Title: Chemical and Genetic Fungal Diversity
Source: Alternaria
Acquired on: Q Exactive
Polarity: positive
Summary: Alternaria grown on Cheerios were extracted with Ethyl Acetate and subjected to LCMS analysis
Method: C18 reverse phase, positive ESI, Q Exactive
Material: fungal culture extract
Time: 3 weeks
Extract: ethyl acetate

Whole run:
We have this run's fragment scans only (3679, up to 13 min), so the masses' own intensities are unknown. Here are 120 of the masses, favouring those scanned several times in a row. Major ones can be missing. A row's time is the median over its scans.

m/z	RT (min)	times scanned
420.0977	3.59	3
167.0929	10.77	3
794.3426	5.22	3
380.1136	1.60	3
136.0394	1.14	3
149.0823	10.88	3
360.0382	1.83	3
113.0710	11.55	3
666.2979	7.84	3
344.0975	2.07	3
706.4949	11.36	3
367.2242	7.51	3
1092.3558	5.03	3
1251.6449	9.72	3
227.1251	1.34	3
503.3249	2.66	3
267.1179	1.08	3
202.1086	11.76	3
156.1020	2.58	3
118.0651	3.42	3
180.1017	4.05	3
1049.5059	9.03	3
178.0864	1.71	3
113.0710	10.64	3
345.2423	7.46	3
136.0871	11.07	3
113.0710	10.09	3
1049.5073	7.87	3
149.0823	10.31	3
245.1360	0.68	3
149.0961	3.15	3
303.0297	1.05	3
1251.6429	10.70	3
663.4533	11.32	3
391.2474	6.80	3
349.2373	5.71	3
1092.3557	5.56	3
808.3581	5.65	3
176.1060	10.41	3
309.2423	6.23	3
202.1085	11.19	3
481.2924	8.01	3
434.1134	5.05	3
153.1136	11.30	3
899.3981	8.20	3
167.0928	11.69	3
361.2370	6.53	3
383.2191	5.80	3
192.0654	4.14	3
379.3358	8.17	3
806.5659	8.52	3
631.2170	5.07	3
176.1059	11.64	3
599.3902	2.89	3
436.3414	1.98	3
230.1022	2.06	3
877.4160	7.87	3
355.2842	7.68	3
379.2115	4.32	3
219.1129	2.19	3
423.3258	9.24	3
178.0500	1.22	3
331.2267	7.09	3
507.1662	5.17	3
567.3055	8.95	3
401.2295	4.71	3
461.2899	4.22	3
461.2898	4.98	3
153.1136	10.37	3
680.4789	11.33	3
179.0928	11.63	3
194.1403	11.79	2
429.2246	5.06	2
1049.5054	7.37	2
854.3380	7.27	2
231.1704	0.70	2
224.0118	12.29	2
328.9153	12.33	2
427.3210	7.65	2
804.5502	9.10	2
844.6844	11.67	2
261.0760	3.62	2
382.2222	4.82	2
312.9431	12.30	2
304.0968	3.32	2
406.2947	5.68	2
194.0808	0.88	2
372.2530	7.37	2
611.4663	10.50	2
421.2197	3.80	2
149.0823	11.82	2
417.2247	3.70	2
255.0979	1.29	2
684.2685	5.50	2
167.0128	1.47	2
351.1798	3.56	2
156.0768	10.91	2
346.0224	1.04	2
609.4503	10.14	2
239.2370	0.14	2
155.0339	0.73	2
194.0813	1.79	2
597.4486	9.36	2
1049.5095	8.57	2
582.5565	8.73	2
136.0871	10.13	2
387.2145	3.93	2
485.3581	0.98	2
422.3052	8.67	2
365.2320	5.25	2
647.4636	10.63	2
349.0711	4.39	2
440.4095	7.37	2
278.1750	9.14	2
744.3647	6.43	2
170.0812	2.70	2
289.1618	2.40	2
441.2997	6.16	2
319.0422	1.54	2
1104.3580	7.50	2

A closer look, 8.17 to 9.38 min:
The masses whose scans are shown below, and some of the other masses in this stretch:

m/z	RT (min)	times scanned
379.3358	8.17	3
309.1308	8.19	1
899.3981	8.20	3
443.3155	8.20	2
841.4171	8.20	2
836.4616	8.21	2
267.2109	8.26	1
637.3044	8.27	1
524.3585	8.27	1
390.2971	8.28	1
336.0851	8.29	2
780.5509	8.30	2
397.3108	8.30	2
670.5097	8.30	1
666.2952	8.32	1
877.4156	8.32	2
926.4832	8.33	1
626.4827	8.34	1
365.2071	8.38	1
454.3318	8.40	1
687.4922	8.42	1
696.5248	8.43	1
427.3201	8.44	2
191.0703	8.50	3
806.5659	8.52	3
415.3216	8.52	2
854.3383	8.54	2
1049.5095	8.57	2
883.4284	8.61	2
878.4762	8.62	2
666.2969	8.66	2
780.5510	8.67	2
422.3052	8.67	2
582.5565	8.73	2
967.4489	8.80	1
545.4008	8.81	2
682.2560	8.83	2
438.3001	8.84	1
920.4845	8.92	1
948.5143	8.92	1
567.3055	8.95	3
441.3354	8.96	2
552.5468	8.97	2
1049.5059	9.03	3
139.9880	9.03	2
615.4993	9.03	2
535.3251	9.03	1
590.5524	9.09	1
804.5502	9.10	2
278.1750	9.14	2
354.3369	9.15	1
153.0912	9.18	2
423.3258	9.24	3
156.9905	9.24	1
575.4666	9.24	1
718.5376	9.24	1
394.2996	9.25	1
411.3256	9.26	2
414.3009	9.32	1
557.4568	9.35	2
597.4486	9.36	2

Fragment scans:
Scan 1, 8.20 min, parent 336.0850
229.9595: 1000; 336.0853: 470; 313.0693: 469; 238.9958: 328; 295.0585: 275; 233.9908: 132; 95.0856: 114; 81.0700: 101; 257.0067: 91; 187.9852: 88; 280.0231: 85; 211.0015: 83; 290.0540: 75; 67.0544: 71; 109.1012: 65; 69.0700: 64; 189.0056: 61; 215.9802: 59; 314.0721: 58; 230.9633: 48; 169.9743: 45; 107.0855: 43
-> Small ions: 109.1012 C8H13+, 95.0856 C7H11+, 81.0700 C6H9+, 69.0700 C5H9+, 67.0544 C5H7+. Formula: undetermined. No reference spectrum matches.

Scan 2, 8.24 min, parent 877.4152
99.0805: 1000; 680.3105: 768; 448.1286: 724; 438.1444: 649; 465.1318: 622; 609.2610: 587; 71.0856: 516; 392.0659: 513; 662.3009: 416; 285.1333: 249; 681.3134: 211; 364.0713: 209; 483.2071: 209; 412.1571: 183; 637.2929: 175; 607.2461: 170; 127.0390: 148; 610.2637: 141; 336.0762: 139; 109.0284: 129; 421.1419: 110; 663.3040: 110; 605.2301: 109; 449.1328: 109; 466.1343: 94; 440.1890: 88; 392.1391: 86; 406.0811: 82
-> Small ions: 127.0390 C6H7O3+, 109.0284 C6H5O2+, 99.0805 C6H11O+, 71.0856 C5H11+. Formula: undetermined. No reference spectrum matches.

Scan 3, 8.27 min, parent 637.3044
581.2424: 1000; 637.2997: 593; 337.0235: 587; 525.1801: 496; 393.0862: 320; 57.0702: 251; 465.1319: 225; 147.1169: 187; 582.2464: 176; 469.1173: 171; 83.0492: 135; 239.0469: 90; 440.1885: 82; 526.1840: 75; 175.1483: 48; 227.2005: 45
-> Losses from the precursor: C4H8 to 581.2424. Small ions: 147.1169 C11H15+, 83.0492 C5H7O+, 57.0702 C4H9+. Formula: undetermined. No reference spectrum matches.

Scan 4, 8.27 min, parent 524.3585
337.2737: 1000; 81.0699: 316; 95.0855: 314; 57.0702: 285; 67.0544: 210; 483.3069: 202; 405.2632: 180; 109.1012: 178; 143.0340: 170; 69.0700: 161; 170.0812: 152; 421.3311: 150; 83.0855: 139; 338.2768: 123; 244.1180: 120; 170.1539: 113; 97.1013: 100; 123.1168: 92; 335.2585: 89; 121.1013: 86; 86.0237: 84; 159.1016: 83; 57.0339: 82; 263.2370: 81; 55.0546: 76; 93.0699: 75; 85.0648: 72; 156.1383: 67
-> Ion formula probably C29H50NO7+. Estimated probability 0.82.
Peak assignments: 55.0546 C4H7+; 57.0339 C3H5O+; 57.0702 C4H9+; 67.0544 C5H7+; 69.0700 C5H9+; 81.0699 C6H9+; 83.0855 C6H11+; 85.0648 C5H9O+; 86.0237 C3H4NO2+; 93.0699 C7H9+; 95.0855 C7H11+; 97.1013 C7H13+; 109.1012 C8H13+; 121.1013 C9H13+; 123.1168 C9H15+; 143.0340 C6H7O4+; 156.1383 C9H18NO+; 159.1016 C8H15O3+; 170.0812 C8H12NO3+; 170.1539 C10H20NO+; 244.1180 C11H18NO5+; 263.2370 C18H31O+; 335.2585 C21H35O3+; 337.2737 C21H37O3+; 405.2632 C24H37O5+; 421.3311 C26H45O4+

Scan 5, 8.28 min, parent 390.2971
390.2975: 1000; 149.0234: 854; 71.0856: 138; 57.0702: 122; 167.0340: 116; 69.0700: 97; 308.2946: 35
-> Small ions: 71.0856 C5H11+, 69.0700 C5H9+, 57.0702 C4H9+. Formula: undetermined. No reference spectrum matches.

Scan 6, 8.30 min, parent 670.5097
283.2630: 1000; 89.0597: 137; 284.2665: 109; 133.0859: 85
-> Likely CCCCCCCCCCCCCCCC(=O)OCCOCCOCCOCCOCCOCCOCCOCCOCCO or a close isomer (C34H68O11, [M+NH4]+). Estimated probability 0.71. Class: Fatty Acyls.
Peak assignments: 89.0597 C4H9O2+; 133.0859 C6H13O3+; 283.2630 C18H35O2+

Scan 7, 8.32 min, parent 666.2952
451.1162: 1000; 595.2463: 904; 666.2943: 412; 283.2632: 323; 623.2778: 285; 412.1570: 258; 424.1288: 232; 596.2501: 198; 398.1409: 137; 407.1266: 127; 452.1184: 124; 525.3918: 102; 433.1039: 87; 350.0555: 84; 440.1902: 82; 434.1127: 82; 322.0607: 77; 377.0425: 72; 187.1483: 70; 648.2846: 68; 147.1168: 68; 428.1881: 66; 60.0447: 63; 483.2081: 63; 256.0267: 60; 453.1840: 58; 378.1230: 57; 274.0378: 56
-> Small ions: 147.1168 C11H15+, 60.0447 C2H6NO+. Formula: undetermined. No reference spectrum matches.

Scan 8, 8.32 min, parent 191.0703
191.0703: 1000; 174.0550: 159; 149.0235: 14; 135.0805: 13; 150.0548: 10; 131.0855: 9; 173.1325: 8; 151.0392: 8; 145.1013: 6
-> Reads as calcium adduct ion (CaC5H15N2O3+). This scan alone may not settle the call. Estimated probability 0.73.

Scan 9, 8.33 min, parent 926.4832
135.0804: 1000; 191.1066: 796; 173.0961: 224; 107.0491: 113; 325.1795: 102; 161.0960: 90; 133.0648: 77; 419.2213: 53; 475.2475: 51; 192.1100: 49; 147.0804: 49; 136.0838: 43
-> Tentatively CC(C)(c1ccc(OCC(O)COc2ccc(C(C)(C)c3ccc(OCC4CO4)cc3)cc2)cc1)c1ccc(OCC(O)COc2ccc(C(C)(C)c3ccc(OCC4CO4)cc3)cc2)cc1 (C57H64O10, [M+NH4]+). Estimated probability 0.65. Class: Benzene and substituted derivatives.
Peak assignments: 107.0491 C7H7O+; 133.0648 C9H9O+; 135.0804 C9H11O+; 147.0804 C10H11O+; 161.0960 C11H13O+; 173.0961 C12H13O+; 191.1066 C12H15O2+; 325.1795 C21H25O3+; 419.2213 C27H31O4+; 475.2475 C30H35O5+
Structure candidates for C57H64O10 [M+NH4]+, most likely first: 65% CC(C)(c1ccc(OCC(O)COc2ccc(C(C)(C)c3ccc(OCC4CO4)cc3)cc2)cc1)c1ccc(OCC(O)COc2ccc(C(C)(C)c3ccc(OCC4CO4)cc3)cc2)cc1; 35% not listed

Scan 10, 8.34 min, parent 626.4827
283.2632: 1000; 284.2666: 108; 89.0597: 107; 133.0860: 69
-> Likely CCCCCCCCCCCCCCCC(=O)OCCOCCOCCOCCOCCOCCOCCOCCO or a close isomer (C32H64O10, [M+NH4]+). Estimated probability 0.79.
Peak assignments: 89.0597 C4H9O2+; 133.0860 C6H13O3+; 283.2632 C18H35O2+

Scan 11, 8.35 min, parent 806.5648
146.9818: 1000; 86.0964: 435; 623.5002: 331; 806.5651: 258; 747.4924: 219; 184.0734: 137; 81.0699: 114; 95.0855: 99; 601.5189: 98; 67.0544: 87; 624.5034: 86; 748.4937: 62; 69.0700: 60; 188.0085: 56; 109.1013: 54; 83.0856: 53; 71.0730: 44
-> Ion C44H82NNaO8P+, likely [M+Na]+ of C44H82NO8P; structure open. Estimated probability 0.84. Class: Glycerophospholipids.
Peak assignments: 67.0544 C5H7+; 69.0700 C5H9+; 81.0699 C6H9+; 83.0856 C6H11+; 86.0964 C5H12N+; 95.0855 C7H11+; 109.1013 C8H13+; 146.9818 C2H5NaO4P+; 188.0085 C4H8NNaO4P+; 747.4924 C41H73NaO8P+; 806.5651 C44H82NNaO8P+ (precursor)

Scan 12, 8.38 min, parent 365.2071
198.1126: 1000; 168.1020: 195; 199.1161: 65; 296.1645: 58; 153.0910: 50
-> Ranked ion formulas (unconfirmed): C19H29N2O5+ 0.25. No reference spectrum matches.

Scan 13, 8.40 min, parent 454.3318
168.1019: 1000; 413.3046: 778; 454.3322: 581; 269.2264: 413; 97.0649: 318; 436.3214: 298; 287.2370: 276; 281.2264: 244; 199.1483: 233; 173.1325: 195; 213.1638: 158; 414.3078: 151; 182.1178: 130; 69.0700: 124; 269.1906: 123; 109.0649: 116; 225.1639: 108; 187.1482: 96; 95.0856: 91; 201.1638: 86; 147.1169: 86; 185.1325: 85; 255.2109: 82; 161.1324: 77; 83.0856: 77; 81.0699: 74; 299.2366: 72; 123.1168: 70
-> Composition C29H44NO3+; not identified further. Estimated probability 0.98.
Peak assignments: 69.0700 C5H9+; 81.0699 C6H9+; 83.0856 C6H11+; 95.0856 C7H11+; 97.0649 C6H9O+; 109.0649 C7H9O+; 123.1168 C9H15+; 147.1169 C11H15+; 161.1324 C12H17+; 168.1019 C9H14NO2+; 173.1325 C13H17+; 182.1178 C10H16NO2+; 185.1325 C14H17+; 187.1482 C14H19+; 199.1483 C15H19+; 201.1638 C15H21+; 213.1638 C16H21+; 225.1639 C17H21+; 255.2109 C19H27+; 269.1906 C19H25O+; 269.2264 C20H29+; 281.2264 C21H29+; 287.2370 C20H31O+; 299.2366 C21H31O+; 413.3046 C27H41O3+; 436.3214 C29H42NO2+; 454.3322 C29H44NO3+ (precursor)

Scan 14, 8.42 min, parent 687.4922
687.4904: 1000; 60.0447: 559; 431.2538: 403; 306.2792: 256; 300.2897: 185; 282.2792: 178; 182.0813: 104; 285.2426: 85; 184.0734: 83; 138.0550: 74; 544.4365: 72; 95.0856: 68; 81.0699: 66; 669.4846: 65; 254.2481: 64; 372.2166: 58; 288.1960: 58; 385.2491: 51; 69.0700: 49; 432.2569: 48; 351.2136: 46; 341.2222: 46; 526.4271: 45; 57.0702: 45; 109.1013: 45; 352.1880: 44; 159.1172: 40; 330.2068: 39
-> Small ions: 159.1172 C12H15+, 138.0550 C7H8NO2+, 109.1013 C8H13+, 95.0856 C7H11+, 81.0699 C6H9+, 69.0700 C5H9+, 60.0447 C2H6NO+, 57.0702 C4H9+. Ranked ion formulas (unconfirmed): C40H67N2O7+ 0.26. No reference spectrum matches.

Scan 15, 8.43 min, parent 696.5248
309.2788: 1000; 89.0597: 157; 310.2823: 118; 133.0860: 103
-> [M+NH4]+ of C36H70O11; a weak lead is CCCCCCCCC=CCCCCCCCC(=O)OCCOCCOCCOCCOCCOCCOCCOCCOCCO or something close to it. Estimated probability 0.65. Class: Fatty Acyls.
Peak assignments: 89.0597 C4H9O2+; 133.0860 C6H13O3+; 309.2788 C20H37O2+

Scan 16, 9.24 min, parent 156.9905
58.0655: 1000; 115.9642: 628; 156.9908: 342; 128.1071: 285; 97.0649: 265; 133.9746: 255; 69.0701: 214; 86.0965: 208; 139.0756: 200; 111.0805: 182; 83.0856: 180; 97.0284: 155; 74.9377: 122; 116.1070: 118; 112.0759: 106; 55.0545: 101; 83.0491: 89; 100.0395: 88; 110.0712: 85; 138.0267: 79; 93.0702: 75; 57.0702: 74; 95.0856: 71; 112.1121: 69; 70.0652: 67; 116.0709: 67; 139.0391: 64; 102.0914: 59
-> Formula: undetermined. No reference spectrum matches.

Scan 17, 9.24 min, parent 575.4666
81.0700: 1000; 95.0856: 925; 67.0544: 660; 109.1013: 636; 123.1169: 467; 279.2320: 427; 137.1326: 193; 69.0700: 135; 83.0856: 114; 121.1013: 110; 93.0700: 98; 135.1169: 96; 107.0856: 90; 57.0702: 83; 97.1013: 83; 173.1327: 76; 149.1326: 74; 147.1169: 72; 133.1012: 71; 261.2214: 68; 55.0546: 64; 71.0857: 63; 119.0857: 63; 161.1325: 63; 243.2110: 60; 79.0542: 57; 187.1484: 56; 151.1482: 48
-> Ion formula probably C36H63O5+. Estimated probability 0.86. Class: Glycerolipids.
Peak assignments: 55.0546 C4H7+; 57.0702 C4H9+; 67.0544 C5H7+; 69.0700 C5H9+; 71.0857 C5H11+; 79.0542 C6H7+; 81.0700 C6H9+; 83.0856 C6H11+; 93.0700 C7H9+; 95.0856 C7H11+; 97.1013 C7H13+; 107.0856 C8H11+; 109.1013 C8H13+; 119.0857 C9H11+; 121.1013 C9H13+; 123.1169 C9H15+; 133.1012 C10H13+; 135.1169 C10H15+; 137.1326 C10H17+; 147.1169 C11H15+; 149.1326 C11H17+; 151.1482 C11H19+; 161.1325 C12H17+; 173.1327 C13H17+; 187.1484 C14H19+; 243.2110 C18H27+; 261.2214 C18H29O+; 279.2320 C18H31O2+

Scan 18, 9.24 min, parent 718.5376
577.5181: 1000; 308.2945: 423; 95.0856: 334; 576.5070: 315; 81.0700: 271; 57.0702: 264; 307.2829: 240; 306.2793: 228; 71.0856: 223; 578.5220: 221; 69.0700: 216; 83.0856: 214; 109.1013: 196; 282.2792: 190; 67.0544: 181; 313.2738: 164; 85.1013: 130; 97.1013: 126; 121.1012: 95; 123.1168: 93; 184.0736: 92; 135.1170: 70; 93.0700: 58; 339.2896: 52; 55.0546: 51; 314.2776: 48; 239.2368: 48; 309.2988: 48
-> Ion formula probably C39H77NO8P+. Estimated probability 0.85. Class: Glycerophospholipids.
Peak assignments: 55.0546 C4H7+; 57.0702 C4H9+; 67.0544 C5H7+; 69.0700 C5H9+; 71.0856 C5H11+; 81.0700 C6H9+; 83.0856 C6H11+; 85.1013 C6H13+; 93.0700 C7H9+; 95.0856 C7H11+; 97.1013 C7H13+; 109.1013 C8H13+; 121.1012 C9H13+; 123.1168 C9H15+; 135.1170 C10H15+; 184.0736 C5H15NO4P+; 239.2368 C16H31O+; 282.2792 C18H36NO+; 306.2793 C20H36NO+; 308.2945 C20H38NO+; 313.2738 C19H37O3+; 339.2896 C21H39O3+; 577.5181 C37H69O4+

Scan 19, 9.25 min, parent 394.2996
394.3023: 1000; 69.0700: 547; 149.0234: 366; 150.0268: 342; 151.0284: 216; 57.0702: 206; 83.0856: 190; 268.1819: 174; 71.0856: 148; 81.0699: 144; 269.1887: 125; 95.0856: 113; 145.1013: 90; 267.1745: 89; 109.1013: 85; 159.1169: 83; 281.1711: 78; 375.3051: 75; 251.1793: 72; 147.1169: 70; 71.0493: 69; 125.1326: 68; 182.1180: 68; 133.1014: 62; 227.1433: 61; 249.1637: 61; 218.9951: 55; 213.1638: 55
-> Small ions: 159.1169 C12H15+, 147.1169 C11H15+, 145.1013 C11H13+, 133.1014 C10H13+, 125.1326 C9H17+, 109.1013 C8H13+, 95.0856 C7H11+, 83.0856 C6H11+, 81.0699 C6H9+, 71.0856 C5H11+, 71.0493 C4H7O+, 69.0700 C5H9+, 57.0702 C4H9+. Formula: undetermined. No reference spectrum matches.

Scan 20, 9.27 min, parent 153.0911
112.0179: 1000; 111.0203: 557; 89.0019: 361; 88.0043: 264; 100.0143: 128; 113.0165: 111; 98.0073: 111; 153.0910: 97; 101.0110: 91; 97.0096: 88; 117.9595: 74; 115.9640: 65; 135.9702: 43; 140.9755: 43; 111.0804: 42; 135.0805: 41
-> Composition C9H13O2+; not identified further. This scan alone may not settle the call. Some main peaks are unassigned, so the spectrum may be mixed.

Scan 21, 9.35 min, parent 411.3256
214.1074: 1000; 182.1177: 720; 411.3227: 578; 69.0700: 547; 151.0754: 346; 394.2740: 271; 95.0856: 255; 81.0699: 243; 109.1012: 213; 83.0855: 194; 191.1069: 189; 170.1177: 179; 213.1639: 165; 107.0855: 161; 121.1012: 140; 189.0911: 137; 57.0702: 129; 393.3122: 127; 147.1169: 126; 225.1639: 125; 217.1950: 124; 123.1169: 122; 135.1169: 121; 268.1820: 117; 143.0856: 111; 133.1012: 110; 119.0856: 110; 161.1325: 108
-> Small ions: 170.1177 C9H16NO2+, 161.1325 C12H17+, 151.0754 C9H11O2+, 147.1169 C11H15+, 143.0856 C11H11+, 135.1169 C10H15+, 133.1012 C10H13+, 123.1169 C9H15+, 121.1012 C9H13+, 119.0856 C9H11+, 109.1012 C8H13+, 107.0855 C8H11+, 95.0856 C7H11+, 83.0855 C6H11+, 81.0699 C6H9+, 69.0700 C5H9+, 57.0702 C4H9+. Formula: undetermined. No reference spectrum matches.

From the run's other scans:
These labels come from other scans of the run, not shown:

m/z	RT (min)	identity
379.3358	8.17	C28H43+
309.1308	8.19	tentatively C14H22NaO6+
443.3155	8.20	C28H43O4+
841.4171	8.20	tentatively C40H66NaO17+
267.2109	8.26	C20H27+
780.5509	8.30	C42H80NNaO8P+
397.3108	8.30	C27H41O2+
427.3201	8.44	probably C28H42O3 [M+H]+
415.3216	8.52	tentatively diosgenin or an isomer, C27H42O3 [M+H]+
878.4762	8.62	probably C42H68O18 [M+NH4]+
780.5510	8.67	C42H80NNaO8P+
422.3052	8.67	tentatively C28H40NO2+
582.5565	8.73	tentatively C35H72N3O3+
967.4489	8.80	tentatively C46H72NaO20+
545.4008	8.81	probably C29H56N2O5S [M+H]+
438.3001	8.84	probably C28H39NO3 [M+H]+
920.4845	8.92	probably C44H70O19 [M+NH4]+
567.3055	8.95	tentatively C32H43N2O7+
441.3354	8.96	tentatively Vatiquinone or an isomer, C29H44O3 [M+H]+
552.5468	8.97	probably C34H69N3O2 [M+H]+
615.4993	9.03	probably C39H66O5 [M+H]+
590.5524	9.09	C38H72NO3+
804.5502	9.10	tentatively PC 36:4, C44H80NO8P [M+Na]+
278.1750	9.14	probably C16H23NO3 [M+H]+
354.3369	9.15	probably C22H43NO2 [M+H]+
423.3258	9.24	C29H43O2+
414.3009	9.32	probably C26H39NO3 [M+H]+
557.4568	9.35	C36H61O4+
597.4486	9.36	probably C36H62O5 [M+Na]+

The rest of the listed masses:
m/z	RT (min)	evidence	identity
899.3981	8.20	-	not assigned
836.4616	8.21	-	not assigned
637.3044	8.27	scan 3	not assigned
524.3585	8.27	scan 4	tentatively C29H50NO7+
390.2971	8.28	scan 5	not assigned
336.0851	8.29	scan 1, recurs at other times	not assigned (perhaps background, or a peak's tail)
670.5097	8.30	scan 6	likely CCCCCCCCCCCCCCCC(=O)OCCOCCOCCOCCOCCOCCOCCOCCOCCO or an isomer, C34H68O11 [M+NH4]+, usually a lab contaminant
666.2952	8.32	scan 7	not assigned
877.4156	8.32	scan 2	not assigned
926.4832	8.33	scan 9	tentatively CC(C)(c1ccc(OCC(O)COc2ccc(C(C)(C)c3ccc(OCC4CO4)cc3)cc2)cc1)c1ccc(OCC(O)COc2ccc(C(C)(C)c3ccc(OCC4CO4)cc3)cc2)cc1, C57H64O10 [M+NH4]+, usually a lab contaminant
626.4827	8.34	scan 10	likely CCCCCCCCCCCCCCCC(=O)OCCOCCOCCOCCOCCOCCOCCOCCO or an isomer, C32H64O10 [M+NH4]+, usually a lab contaminant
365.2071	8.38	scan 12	not assigned
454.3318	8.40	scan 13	C29H44NO3+
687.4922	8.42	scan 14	not assigned
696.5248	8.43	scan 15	tentatively CCCCCCCCC=CCCCCCCCC(=O)OCCOCCOCCOCCOCCOCCOCCOCCOCCO or an isomer, C36H70O11 [M+NH4]+, usually a lab contaminant
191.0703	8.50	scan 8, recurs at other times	probably a calcium adduct ion (perhaps background, or a peak's tail)
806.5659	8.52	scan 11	probably C44H82NO8P [M+Na]+
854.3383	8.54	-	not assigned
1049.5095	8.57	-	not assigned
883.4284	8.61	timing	probably [M+Na]+ of the molecule that gives 878.4762 (C42H68O18)
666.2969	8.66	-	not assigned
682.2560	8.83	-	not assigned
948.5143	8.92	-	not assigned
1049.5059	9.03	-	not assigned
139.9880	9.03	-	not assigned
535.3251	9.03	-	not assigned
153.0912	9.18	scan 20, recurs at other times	probably C9H13O2+ (the spectrum may be mixed) (perhaps background, or a peak's tail)
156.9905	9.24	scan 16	not assigned
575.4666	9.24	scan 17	tentatively C36H63O5+
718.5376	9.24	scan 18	tentatively C39H77NO8P+
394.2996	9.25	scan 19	not assigned
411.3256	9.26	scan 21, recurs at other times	not assigned (perhaps background, or a peak's tail)

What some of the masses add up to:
- At 8.62 min, 2 masses probably come from one molecule, C42H68O18: 878.4762 [M+NH4]+ and 883.4284 [M+Na]+.